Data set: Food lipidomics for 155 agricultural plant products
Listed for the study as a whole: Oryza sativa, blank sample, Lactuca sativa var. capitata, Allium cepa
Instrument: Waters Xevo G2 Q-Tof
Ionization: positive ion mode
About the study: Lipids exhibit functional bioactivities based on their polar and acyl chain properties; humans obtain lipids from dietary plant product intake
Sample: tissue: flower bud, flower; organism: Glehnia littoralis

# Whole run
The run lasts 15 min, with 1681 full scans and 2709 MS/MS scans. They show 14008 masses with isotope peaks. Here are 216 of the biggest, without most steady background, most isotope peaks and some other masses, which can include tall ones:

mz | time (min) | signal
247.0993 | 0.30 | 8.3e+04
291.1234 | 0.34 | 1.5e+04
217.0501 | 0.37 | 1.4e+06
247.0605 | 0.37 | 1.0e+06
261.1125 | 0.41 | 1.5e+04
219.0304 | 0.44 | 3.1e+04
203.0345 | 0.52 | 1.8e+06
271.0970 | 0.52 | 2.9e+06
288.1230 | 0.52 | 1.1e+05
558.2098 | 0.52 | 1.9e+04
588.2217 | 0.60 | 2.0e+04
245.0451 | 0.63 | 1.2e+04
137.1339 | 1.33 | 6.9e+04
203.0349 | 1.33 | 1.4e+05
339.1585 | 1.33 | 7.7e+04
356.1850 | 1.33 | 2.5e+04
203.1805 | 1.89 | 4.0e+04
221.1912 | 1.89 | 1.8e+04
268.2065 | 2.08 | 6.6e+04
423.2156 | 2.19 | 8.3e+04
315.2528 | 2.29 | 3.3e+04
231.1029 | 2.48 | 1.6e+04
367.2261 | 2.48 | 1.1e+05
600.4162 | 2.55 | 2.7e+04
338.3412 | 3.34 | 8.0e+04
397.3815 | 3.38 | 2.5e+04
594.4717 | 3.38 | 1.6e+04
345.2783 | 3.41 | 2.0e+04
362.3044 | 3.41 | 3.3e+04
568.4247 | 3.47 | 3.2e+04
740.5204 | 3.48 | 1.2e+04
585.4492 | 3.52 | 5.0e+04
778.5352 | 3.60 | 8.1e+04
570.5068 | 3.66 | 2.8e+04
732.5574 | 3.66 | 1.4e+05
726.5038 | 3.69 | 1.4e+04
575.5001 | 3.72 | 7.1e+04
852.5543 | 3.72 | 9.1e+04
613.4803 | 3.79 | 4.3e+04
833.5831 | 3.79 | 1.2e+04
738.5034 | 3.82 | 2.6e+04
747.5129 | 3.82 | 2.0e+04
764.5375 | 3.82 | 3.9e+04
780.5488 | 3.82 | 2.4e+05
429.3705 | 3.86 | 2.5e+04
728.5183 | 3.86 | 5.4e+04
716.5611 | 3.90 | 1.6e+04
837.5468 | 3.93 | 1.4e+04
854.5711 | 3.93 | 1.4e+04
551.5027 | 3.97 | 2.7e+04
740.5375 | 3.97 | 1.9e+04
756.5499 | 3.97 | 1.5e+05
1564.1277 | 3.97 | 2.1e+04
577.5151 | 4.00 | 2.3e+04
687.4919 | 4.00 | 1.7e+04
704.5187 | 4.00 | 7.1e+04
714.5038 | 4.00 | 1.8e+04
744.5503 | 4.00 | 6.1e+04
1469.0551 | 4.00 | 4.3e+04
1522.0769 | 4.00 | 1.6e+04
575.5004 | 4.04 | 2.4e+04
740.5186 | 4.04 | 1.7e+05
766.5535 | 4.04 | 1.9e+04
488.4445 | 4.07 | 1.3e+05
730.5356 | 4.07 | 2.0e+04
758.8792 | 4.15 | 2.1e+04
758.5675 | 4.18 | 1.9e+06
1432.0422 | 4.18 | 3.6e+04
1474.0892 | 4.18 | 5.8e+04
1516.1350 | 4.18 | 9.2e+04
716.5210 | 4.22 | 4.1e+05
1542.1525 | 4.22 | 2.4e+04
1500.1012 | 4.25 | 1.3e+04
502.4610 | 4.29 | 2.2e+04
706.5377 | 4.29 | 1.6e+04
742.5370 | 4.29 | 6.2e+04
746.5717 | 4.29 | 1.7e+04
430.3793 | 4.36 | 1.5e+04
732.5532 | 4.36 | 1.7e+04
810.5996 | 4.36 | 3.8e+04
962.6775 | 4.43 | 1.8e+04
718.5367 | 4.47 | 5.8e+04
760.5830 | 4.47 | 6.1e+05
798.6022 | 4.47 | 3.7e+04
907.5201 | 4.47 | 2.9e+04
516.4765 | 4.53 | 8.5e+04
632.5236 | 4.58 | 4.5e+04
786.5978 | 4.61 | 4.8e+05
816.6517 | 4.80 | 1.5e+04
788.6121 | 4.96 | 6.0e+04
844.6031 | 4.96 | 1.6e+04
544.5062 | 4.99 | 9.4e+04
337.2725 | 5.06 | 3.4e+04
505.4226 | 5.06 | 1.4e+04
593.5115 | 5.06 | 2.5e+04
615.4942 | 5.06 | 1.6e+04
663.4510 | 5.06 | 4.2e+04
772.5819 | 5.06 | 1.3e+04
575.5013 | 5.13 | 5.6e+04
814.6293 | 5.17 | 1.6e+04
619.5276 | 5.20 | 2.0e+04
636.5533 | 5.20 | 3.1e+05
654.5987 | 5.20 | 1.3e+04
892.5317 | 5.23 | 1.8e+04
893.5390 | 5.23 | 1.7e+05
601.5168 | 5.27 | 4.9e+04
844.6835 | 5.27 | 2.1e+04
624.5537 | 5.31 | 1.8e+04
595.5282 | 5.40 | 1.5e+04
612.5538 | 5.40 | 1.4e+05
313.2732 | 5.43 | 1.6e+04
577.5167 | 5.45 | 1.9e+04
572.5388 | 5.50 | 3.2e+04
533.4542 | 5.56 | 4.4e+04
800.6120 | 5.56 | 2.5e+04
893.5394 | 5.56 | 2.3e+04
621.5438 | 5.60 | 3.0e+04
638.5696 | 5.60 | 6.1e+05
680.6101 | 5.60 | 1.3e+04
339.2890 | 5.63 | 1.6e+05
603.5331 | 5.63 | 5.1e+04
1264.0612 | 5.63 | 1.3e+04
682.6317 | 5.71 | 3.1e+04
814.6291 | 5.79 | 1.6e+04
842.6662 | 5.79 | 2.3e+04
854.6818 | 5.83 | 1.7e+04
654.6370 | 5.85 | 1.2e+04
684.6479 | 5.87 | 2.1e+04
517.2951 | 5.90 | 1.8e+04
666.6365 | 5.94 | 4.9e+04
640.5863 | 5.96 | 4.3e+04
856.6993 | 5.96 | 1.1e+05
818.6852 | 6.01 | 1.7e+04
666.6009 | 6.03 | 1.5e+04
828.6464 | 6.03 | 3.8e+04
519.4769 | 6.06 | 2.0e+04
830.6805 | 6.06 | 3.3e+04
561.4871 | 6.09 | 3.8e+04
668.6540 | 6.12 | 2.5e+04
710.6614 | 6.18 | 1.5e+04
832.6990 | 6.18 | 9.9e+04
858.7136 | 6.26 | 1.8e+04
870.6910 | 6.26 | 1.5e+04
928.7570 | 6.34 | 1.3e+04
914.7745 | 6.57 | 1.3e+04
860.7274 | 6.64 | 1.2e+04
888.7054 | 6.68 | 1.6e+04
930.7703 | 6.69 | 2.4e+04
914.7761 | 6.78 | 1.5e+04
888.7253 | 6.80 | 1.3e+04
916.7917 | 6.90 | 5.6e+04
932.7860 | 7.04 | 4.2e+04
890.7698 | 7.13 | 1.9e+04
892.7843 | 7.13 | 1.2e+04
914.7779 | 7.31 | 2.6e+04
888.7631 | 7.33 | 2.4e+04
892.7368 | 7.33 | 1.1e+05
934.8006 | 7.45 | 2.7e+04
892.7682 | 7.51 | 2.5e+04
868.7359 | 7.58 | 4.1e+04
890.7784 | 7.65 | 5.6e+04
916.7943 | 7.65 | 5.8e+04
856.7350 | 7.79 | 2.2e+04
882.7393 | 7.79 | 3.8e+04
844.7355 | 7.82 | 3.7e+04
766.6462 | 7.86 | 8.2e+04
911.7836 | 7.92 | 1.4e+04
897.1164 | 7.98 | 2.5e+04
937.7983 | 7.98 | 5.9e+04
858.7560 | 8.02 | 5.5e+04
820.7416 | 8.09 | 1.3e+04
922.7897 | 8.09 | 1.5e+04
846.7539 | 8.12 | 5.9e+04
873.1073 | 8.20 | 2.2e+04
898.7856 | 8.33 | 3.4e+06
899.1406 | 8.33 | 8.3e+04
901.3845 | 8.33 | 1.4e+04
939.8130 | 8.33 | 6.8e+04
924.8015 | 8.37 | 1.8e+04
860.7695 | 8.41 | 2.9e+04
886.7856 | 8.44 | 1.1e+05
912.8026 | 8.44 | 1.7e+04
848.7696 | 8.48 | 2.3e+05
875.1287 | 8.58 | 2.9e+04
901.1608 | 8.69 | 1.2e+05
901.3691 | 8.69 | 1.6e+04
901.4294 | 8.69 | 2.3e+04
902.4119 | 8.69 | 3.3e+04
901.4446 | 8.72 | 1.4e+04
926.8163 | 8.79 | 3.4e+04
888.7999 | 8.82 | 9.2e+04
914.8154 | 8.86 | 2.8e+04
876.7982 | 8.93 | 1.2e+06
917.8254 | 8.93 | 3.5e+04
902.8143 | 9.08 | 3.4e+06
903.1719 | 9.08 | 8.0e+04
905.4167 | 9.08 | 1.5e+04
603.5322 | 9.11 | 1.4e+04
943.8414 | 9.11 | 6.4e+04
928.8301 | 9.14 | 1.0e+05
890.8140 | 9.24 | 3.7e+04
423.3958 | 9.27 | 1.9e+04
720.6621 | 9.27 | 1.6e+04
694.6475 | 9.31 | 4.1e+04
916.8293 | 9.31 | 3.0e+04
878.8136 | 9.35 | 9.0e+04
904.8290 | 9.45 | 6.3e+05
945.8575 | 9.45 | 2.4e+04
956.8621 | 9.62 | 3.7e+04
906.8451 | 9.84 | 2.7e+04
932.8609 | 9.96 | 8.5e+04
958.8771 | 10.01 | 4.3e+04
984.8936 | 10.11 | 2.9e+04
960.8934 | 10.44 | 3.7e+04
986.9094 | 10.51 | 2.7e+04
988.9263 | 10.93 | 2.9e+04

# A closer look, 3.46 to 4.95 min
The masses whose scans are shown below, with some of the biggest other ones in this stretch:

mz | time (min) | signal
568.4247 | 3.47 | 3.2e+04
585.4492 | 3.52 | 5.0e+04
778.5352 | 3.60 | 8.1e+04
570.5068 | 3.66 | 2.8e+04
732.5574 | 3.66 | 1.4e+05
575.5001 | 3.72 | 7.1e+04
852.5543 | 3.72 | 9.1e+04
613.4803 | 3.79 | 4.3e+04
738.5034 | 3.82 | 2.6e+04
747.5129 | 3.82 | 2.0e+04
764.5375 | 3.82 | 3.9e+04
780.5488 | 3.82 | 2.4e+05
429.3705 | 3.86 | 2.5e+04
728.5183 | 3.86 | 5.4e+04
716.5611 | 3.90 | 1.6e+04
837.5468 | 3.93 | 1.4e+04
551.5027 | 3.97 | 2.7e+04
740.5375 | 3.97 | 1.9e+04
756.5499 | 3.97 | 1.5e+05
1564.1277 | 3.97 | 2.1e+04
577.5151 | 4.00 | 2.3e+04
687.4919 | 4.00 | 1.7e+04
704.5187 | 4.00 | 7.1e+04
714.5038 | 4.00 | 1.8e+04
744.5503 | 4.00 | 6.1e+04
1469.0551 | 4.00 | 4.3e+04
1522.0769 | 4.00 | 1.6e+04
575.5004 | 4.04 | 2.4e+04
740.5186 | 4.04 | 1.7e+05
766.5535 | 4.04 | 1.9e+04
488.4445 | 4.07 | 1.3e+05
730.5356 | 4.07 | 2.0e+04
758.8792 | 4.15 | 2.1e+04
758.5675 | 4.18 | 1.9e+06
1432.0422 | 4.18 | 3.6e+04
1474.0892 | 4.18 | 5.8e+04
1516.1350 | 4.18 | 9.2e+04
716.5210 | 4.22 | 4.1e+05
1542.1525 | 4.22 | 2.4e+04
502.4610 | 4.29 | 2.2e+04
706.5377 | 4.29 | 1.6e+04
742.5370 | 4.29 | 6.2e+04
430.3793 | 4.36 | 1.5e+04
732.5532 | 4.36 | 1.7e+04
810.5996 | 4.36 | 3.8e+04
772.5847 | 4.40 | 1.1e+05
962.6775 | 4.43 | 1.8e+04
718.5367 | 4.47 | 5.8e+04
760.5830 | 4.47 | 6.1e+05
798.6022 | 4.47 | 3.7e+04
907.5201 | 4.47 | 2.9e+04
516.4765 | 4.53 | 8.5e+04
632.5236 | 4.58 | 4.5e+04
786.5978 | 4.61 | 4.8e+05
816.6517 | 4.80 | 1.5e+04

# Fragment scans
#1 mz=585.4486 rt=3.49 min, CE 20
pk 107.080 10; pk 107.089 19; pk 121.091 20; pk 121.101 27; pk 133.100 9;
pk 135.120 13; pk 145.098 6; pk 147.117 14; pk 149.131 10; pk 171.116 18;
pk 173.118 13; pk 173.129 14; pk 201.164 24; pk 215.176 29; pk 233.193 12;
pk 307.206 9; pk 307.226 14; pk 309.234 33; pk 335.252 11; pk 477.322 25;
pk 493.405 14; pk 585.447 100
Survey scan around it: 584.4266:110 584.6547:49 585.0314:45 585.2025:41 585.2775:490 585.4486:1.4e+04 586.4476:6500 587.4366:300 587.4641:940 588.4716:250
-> No confident formula. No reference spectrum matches.

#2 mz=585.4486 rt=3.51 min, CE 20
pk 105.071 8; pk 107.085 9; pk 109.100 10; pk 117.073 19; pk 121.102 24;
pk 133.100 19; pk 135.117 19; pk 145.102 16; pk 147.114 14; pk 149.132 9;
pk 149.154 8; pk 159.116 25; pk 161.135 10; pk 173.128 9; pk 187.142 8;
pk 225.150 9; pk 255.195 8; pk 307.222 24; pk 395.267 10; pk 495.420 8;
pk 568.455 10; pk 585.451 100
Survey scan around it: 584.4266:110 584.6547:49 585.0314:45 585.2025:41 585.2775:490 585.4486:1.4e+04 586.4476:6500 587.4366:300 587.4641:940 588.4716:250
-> The ion is C37H61O5+. A better scan would help confirm this.

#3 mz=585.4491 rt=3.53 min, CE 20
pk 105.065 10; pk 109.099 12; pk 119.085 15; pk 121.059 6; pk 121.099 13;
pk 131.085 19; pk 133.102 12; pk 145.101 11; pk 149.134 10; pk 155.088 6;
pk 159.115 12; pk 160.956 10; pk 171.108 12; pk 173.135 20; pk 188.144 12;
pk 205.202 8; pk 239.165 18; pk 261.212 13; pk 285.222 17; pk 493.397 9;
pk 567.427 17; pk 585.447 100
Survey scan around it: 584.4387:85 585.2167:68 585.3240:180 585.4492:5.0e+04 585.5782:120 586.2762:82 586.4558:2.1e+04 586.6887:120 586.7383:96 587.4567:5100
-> Small ions: 149.134 C11H17+, 105.065 C3H9N2O2+. No confident formula. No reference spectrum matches.

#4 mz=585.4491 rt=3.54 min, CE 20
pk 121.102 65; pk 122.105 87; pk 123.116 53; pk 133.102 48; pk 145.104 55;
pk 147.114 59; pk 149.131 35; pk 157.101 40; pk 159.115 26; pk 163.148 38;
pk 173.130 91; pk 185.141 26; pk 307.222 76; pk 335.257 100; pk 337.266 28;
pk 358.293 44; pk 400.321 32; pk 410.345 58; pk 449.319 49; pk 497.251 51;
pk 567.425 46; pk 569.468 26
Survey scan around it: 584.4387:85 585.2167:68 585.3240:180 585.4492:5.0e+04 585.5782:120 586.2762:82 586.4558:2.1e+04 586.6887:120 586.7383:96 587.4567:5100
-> Ion formula probably C37H61O5+.

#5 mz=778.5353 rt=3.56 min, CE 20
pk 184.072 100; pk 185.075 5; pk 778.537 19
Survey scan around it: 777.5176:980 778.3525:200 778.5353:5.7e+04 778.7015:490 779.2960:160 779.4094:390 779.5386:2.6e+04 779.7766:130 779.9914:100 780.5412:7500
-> Ion formula probably C44H77NO8P+. Likely class: Glycerophospholipids.

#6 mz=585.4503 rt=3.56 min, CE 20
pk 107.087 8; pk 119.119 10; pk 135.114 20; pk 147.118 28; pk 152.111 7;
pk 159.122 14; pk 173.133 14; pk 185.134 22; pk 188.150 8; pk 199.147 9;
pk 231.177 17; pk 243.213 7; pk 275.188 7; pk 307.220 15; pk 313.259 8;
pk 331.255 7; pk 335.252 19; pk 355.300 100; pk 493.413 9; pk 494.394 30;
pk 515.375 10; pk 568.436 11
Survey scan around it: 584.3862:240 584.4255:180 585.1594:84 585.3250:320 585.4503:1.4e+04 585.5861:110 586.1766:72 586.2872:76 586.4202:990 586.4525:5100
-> Ion formula probably C37H61O5+.
Peaks:
515.375 C32H51O5+ loss of C5H10
355.300 C25H39O+
275.188 C14H27O5+
243.213 C18H27+
231.177 C16H23O+
185.134 C14H17+
173.133 C13H17+
147.118 C11H15+
107.087 C8H11+

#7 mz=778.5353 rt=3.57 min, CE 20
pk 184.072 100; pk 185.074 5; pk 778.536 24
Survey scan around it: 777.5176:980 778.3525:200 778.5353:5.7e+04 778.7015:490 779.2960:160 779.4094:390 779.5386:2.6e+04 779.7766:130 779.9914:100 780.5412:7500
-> Fragments are those of a phosphatidylcholine. Mass fits PC 36:6, C44H76NO8P, as [M+H]+.

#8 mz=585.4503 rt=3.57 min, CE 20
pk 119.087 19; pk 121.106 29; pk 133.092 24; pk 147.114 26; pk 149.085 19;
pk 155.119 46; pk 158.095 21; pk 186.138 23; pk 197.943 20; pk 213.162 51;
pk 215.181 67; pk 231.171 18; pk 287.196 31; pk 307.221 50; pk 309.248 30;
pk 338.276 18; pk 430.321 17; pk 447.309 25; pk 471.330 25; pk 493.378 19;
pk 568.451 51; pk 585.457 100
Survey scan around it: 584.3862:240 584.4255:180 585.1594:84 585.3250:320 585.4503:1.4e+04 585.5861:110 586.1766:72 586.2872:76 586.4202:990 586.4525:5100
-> Ion formula probably C37H61O5+. This spectrum alone may not be enough to confirm it. Much of the strong signal is not assigned to this ion.

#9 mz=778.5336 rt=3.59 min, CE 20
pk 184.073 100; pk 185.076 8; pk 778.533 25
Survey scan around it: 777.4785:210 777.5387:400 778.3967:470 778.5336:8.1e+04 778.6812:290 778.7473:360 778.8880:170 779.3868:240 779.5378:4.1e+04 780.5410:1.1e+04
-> C44H77NO8P+; most likely C44H76NO8P as [M+H]+. No structure assigned.
Peaks:
184.073 C5H15NO4P+

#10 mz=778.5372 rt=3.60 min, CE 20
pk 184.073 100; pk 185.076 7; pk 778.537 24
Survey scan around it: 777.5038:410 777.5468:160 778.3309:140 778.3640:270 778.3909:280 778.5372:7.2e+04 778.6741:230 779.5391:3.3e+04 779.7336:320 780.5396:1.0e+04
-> C44H77NO8P+; most likely C44H76NO8P as [M+H]+. No structure assigned. Likely class: Glycerophospholipids.
Peaks:
778.537 precursor
184.073 C5H15NO4P+

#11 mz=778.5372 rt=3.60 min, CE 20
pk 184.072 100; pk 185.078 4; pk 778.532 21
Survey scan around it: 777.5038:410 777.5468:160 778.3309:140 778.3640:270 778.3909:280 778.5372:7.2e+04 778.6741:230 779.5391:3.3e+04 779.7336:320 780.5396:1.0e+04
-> The ion is C44H77NO8P+. A better scan would help confirm this.

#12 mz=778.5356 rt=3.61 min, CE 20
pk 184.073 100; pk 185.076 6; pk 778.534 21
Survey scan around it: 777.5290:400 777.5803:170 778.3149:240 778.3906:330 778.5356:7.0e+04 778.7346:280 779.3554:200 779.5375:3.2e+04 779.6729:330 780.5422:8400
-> C44H77NO8P+; most likely C44H76NO8P as [M+H]+. No structure assigned.
Peaks:
778.534 precursor
184.073 C5H15NO4P+

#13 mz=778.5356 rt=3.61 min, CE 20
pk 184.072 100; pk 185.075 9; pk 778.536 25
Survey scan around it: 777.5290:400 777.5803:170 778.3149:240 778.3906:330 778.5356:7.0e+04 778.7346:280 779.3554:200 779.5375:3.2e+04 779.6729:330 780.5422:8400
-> Ion formula probably C44H77NO8P+. Likely class: Glycerophospholipids.

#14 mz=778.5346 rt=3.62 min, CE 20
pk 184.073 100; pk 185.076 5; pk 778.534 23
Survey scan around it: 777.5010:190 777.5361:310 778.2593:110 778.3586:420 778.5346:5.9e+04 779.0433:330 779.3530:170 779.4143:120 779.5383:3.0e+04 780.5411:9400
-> C44H77NO8P+; most likely C44H76NO8P as [M+H]+. No structure assigned.
Peaks:
778.534 precursor
184.073 C5H15NO4P+

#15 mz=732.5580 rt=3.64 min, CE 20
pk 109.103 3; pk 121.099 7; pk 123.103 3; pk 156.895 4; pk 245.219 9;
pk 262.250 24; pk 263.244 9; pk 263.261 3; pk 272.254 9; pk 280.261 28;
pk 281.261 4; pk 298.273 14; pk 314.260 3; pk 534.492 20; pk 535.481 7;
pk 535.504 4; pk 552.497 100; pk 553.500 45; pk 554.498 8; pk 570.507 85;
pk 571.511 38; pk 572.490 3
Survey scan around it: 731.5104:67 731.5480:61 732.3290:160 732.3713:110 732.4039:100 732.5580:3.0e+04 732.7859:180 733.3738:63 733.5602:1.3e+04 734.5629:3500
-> C40H78NO10+; most likely C40H77NO10 as [M+H]+. No structure assigned.
Peaks:
570.507 C34H68NO5+
554.498 C37H64NO2+
552.497 C34H66NO4+
534.492 C34H64NO3+
298.273 C18H36NO2+

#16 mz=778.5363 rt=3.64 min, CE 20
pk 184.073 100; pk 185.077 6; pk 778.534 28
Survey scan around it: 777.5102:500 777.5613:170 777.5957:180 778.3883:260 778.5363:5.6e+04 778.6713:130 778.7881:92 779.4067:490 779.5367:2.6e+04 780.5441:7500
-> Lipid: PC 36:6 (C44H76NO8P, [M+H]+).
Peaks:
778.534 precursor
184.073 C5H15NO4P+

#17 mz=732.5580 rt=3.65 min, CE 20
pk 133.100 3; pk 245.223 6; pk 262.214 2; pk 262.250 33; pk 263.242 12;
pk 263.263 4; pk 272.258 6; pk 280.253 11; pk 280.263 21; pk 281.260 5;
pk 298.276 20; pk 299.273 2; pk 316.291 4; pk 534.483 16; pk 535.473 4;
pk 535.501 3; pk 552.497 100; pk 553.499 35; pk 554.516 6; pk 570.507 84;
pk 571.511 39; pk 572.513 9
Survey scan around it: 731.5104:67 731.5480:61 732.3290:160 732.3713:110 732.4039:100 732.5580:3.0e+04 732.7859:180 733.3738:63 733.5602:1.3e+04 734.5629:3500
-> C40H78NO10+; most likely C40H77NO10 as [M+H]+. No structure assigned. Likely class: Sphingolipids.
Peaks:
570.507 C34H68NO5+
554.516 C34H68NO4+
552.497 C34H66NO4+
535.473 C34H63O4+
298.276 C18H36NO2+
280.263 C18H34NO+
272.258 C16H34NO2+

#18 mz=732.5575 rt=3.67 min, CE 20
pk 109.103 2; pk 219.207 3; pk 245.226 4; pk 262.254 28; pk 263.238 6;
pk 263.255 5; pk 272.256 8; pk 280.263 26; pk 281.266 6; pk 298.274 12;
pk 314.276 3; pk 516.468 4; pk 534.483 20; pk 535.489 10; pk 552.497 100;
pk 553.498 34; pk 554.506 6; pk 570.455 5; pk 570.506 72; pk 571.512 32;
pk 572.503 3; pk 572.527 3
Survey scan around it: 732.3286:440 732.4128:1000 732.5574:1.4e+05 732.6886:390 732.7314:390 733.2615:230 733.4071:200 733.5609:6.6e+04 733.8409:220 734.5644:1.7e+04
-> C40H78NO10+; most likely C40H77NO10 as [M+H]+. No structure assigned. Likely class: Sphingolipids.
Peaks:
552.497 C34H66NO4+
535.489 C38H63O+
298.274 C18H36NO2+
280.263 C18H34NO+
263.238 C18H31O+
262.254 C18H32N+

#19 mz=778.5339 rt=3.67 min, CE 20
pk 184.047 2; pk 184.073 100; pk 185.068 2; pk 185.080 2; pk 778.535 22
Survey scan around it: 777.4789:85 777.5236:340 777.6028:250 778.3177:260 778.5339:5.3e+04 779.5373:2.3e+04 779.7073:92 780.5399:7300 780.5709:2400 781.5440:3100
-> PC 36:6, C44H76NO8P, [M+H]+; phosphatidylcholine by its class-specific fragments. Sum composition; the individual chains are not resolved.
Peaks:
778.535 precursor
184.073 C5H15NO4P+

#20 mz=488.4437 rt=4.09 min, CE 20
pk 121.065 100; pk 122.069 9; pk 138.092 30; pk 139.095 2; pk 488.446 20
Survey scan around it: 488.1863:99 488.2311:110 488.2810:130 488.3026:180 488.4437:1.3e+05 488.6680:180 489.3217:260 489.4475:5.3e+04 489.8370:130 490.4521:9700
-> [M+H]+ of C32H57NO2; a weak lead is N-Tetracosanoyltyramine, CCCCCCCCCCCCCCCCCCCCCCCC(=O)NCCc1ccc(O)cc1 or something close to it. Likely class: Phenols.
Peaks:
488.446 precursor
138.092 C8H12NO+
121.065 C8H9O+

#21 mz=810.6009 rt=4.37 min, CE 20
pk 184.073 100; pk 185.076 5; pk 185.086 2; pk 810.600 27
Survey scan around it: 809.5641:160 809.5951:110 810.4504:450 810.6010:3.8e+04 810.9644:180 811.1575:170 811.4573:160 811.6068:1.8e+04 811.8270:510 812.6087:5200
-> C46H85NO8P+; most likely C46H84NO8P as [M+H]+. No structure assigned. Likely class: Glycerophospholipids.
Peaks:
810.600 precursor
184.073 C5H15NO4P+

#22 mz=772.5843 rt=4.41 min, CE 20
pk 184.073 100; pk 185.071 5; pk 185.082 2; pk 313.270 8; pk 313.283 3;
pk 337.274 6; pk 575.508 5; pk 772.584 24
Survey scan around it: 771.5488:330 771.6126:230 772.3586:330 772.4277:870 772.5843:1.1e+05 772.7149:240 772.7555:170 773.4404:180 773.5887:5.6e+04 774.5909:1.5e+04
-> The ion is C43H83NO8P+. Likely class: Glycerophospholipids.
Peaks:
772.584 precursor
575.508 C37H67O4+
337.274 C21H37O3+
184.073 C5H15NO4P+

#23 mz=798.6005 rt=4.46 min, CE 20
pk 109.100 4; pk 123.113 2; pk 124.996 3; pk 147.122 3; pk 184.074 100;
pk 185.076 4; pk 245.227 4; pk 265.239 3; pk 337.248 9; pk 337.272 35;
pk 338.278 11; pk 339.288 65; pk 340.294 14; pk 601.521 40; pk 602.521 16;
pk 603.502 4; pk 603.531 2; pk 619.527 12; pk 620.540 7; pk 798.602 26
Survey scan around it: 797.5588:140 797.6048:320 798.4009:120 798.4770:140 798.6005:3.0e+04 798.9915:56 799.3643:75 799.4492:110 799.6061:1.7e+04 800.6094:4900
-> Ion formula probably C45H85NO8P+. Likely class: Glycerophospholipids. A better scan would help confirm this.
Peaks:
798.602 precursor
619.527 C39H72O3P+
602.521 C38H68NO4+
601.521 C39H69O4+
339.288 C21H39O3+
245.227 C18H29+
184.074 C5H15NO4P+

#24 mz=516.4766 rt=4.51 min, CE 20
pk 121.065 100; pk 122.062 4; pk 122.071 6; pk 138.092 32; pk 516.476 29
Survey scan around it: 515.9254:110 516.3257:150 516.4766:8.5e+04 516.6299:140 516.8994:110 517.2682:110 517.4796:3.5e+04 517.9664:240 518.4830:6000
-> [M+H]+ of C34H61NO2; a weak lead is N-[2-(4-hydroxyphenyl)ethyl]hexacosanamide, CCCCCCCCCCCCCCCCCCCCCCCCCC(=O)NCCc1ccc(O)cc1 or something close to it.
Peaks:
516.476 precursor
138.092 C8H12NO+
122.062 C7H8NO+
121.065 C8H9O+

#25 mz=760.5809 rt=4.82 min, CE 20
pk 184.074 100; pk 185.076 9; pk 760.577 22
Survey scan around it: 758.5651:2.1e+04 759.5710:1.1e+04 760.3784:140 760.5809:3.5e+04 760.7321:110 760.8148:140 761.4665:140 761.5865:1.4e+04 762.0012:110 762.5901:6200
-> Level 3: PC 34:1 | C42H82NO8P | [M+H]+.
Peaks:
184.074 C5H15NO4P+

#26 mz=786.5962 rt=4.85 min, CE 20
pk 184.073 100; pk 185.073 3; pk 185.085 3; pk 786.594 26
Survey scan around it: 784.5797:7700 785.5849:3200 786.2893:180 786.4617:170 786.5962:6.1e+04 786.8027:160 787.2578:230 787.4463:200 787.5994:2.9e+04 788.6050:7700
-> The ion is C44H85NO8P+. Likely class: Glycerophospholipids.
Peaks:
184.073 C5H15NO4P+

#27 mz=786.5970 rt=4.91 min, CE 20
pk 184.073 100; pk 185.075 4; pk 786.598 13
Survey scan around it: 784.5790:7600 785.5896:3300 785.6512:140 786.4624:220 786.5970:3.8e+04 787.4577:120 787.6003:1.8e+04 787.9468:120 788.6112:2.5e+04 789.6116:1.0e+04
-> The ion is C44H85NO8P+.
Peaks:
786.598 precursor
184.073 C5H15NO4P+

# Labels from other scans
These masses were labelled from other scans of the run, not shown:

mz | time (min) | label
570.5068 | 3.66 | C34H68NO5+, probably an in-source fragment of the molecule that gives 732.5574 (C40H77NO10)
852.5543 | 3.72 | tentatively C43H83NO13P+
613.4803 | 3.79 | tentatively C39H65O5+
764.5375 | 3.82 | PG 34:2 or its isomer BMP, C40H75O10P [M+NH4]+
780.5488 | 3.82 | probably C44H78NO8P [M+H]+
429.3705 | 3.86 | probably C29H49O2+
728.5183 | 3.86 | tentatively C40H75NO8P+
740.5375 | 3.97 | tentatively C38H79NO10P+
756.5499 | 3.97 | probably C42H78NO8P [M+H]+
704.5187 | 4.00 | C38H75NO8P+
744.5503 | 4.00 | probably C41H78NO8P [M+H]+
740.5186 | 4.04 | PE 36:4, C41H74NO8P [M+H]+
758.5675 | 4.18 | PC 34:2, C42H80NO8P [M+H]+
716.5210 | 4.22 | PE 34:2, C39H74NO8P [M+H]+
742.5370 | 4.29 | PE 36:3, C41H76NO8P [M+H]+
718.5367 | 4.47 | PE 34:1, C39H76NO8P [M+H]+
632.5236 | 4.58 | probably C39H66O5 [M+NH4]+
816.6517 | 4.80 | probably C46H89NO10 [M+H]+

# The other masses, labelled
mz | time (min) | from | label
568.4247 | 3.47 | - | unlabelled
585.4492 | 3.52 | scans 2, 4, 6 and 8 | probably C37H61O5+
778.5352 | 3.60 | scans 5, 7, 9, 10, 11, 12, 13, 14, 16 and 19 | PC 36:6, C44H76NO8P [M+H]+
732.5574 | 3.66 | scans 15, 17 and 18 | probably C40H77NO10 [M+H]+
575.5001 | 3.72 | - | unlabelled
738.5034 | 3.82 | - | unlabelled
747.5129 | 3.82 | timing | probably [M+H]+ of the molecule that gives 764.5375 (PG 34:2 or its isomer BMP)
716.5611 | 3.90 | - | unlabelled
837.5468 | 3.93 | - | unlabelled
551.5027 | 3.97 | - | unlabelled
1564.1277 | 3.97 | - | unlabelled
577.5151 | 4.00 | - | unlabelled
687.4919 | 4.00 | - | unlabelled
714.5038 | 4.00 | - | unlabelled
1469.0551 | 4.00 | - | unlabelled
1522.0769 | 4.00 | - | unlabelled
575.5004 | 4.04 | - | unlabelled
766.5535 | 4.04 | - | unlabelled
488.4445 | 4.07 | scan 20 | tentatively N-Tetracosanoyltyramine or an isomer, C32H57NO2 [M+H]+
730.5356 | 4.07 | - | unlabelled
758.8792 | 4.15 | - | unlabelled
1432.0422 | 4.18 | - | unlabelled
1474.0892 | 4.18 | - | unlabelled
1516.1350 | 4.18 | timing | probably [2M+H]+ of the molecule that gives 758.5675 (PC 34:2)
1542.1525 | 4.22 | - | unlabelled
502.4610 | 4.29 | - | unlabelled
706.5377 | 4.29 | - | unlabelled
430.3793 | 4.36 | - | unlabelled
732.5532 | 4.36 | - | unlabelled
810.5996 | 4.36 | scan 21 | probably C46H84NO8P [M+H]+
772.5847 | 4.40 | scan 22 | C43H83NO8P+
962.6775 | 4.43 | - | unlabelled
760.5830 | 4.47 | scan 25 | PC 34:1, C42H82NO8P [M+H]+
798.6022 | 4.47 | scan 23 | tentatively C45H85NO8P+
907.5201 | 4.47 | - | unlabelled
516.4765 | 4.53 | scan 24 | tentatively N-[2-(4-hydroxyphenyl)ethyl]hexacosanamide or an isomer, C34H61NO2 [M+H]+
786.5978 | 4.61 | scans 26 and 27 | C44H85NO8P+

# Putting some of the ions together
- At 3.66 min, 2 masses probably come from one molecule, C40H77NO10: 732.5574 [M+H]+ and 570.5068 fragment.
- At 3.82 min, 2 masses probably come from one molecule, PG 34:2 or its isomer BMP (C40H75O10P): 764.5375 [M+NH4]+ and 747.5129 [M+H]+.
- At 4.18 min, 2 masses probably come from one molecule, PC 34:2 (C42H80NO8P): 758.5675 [M+H]+ and 1516.1350 [2M+H]+.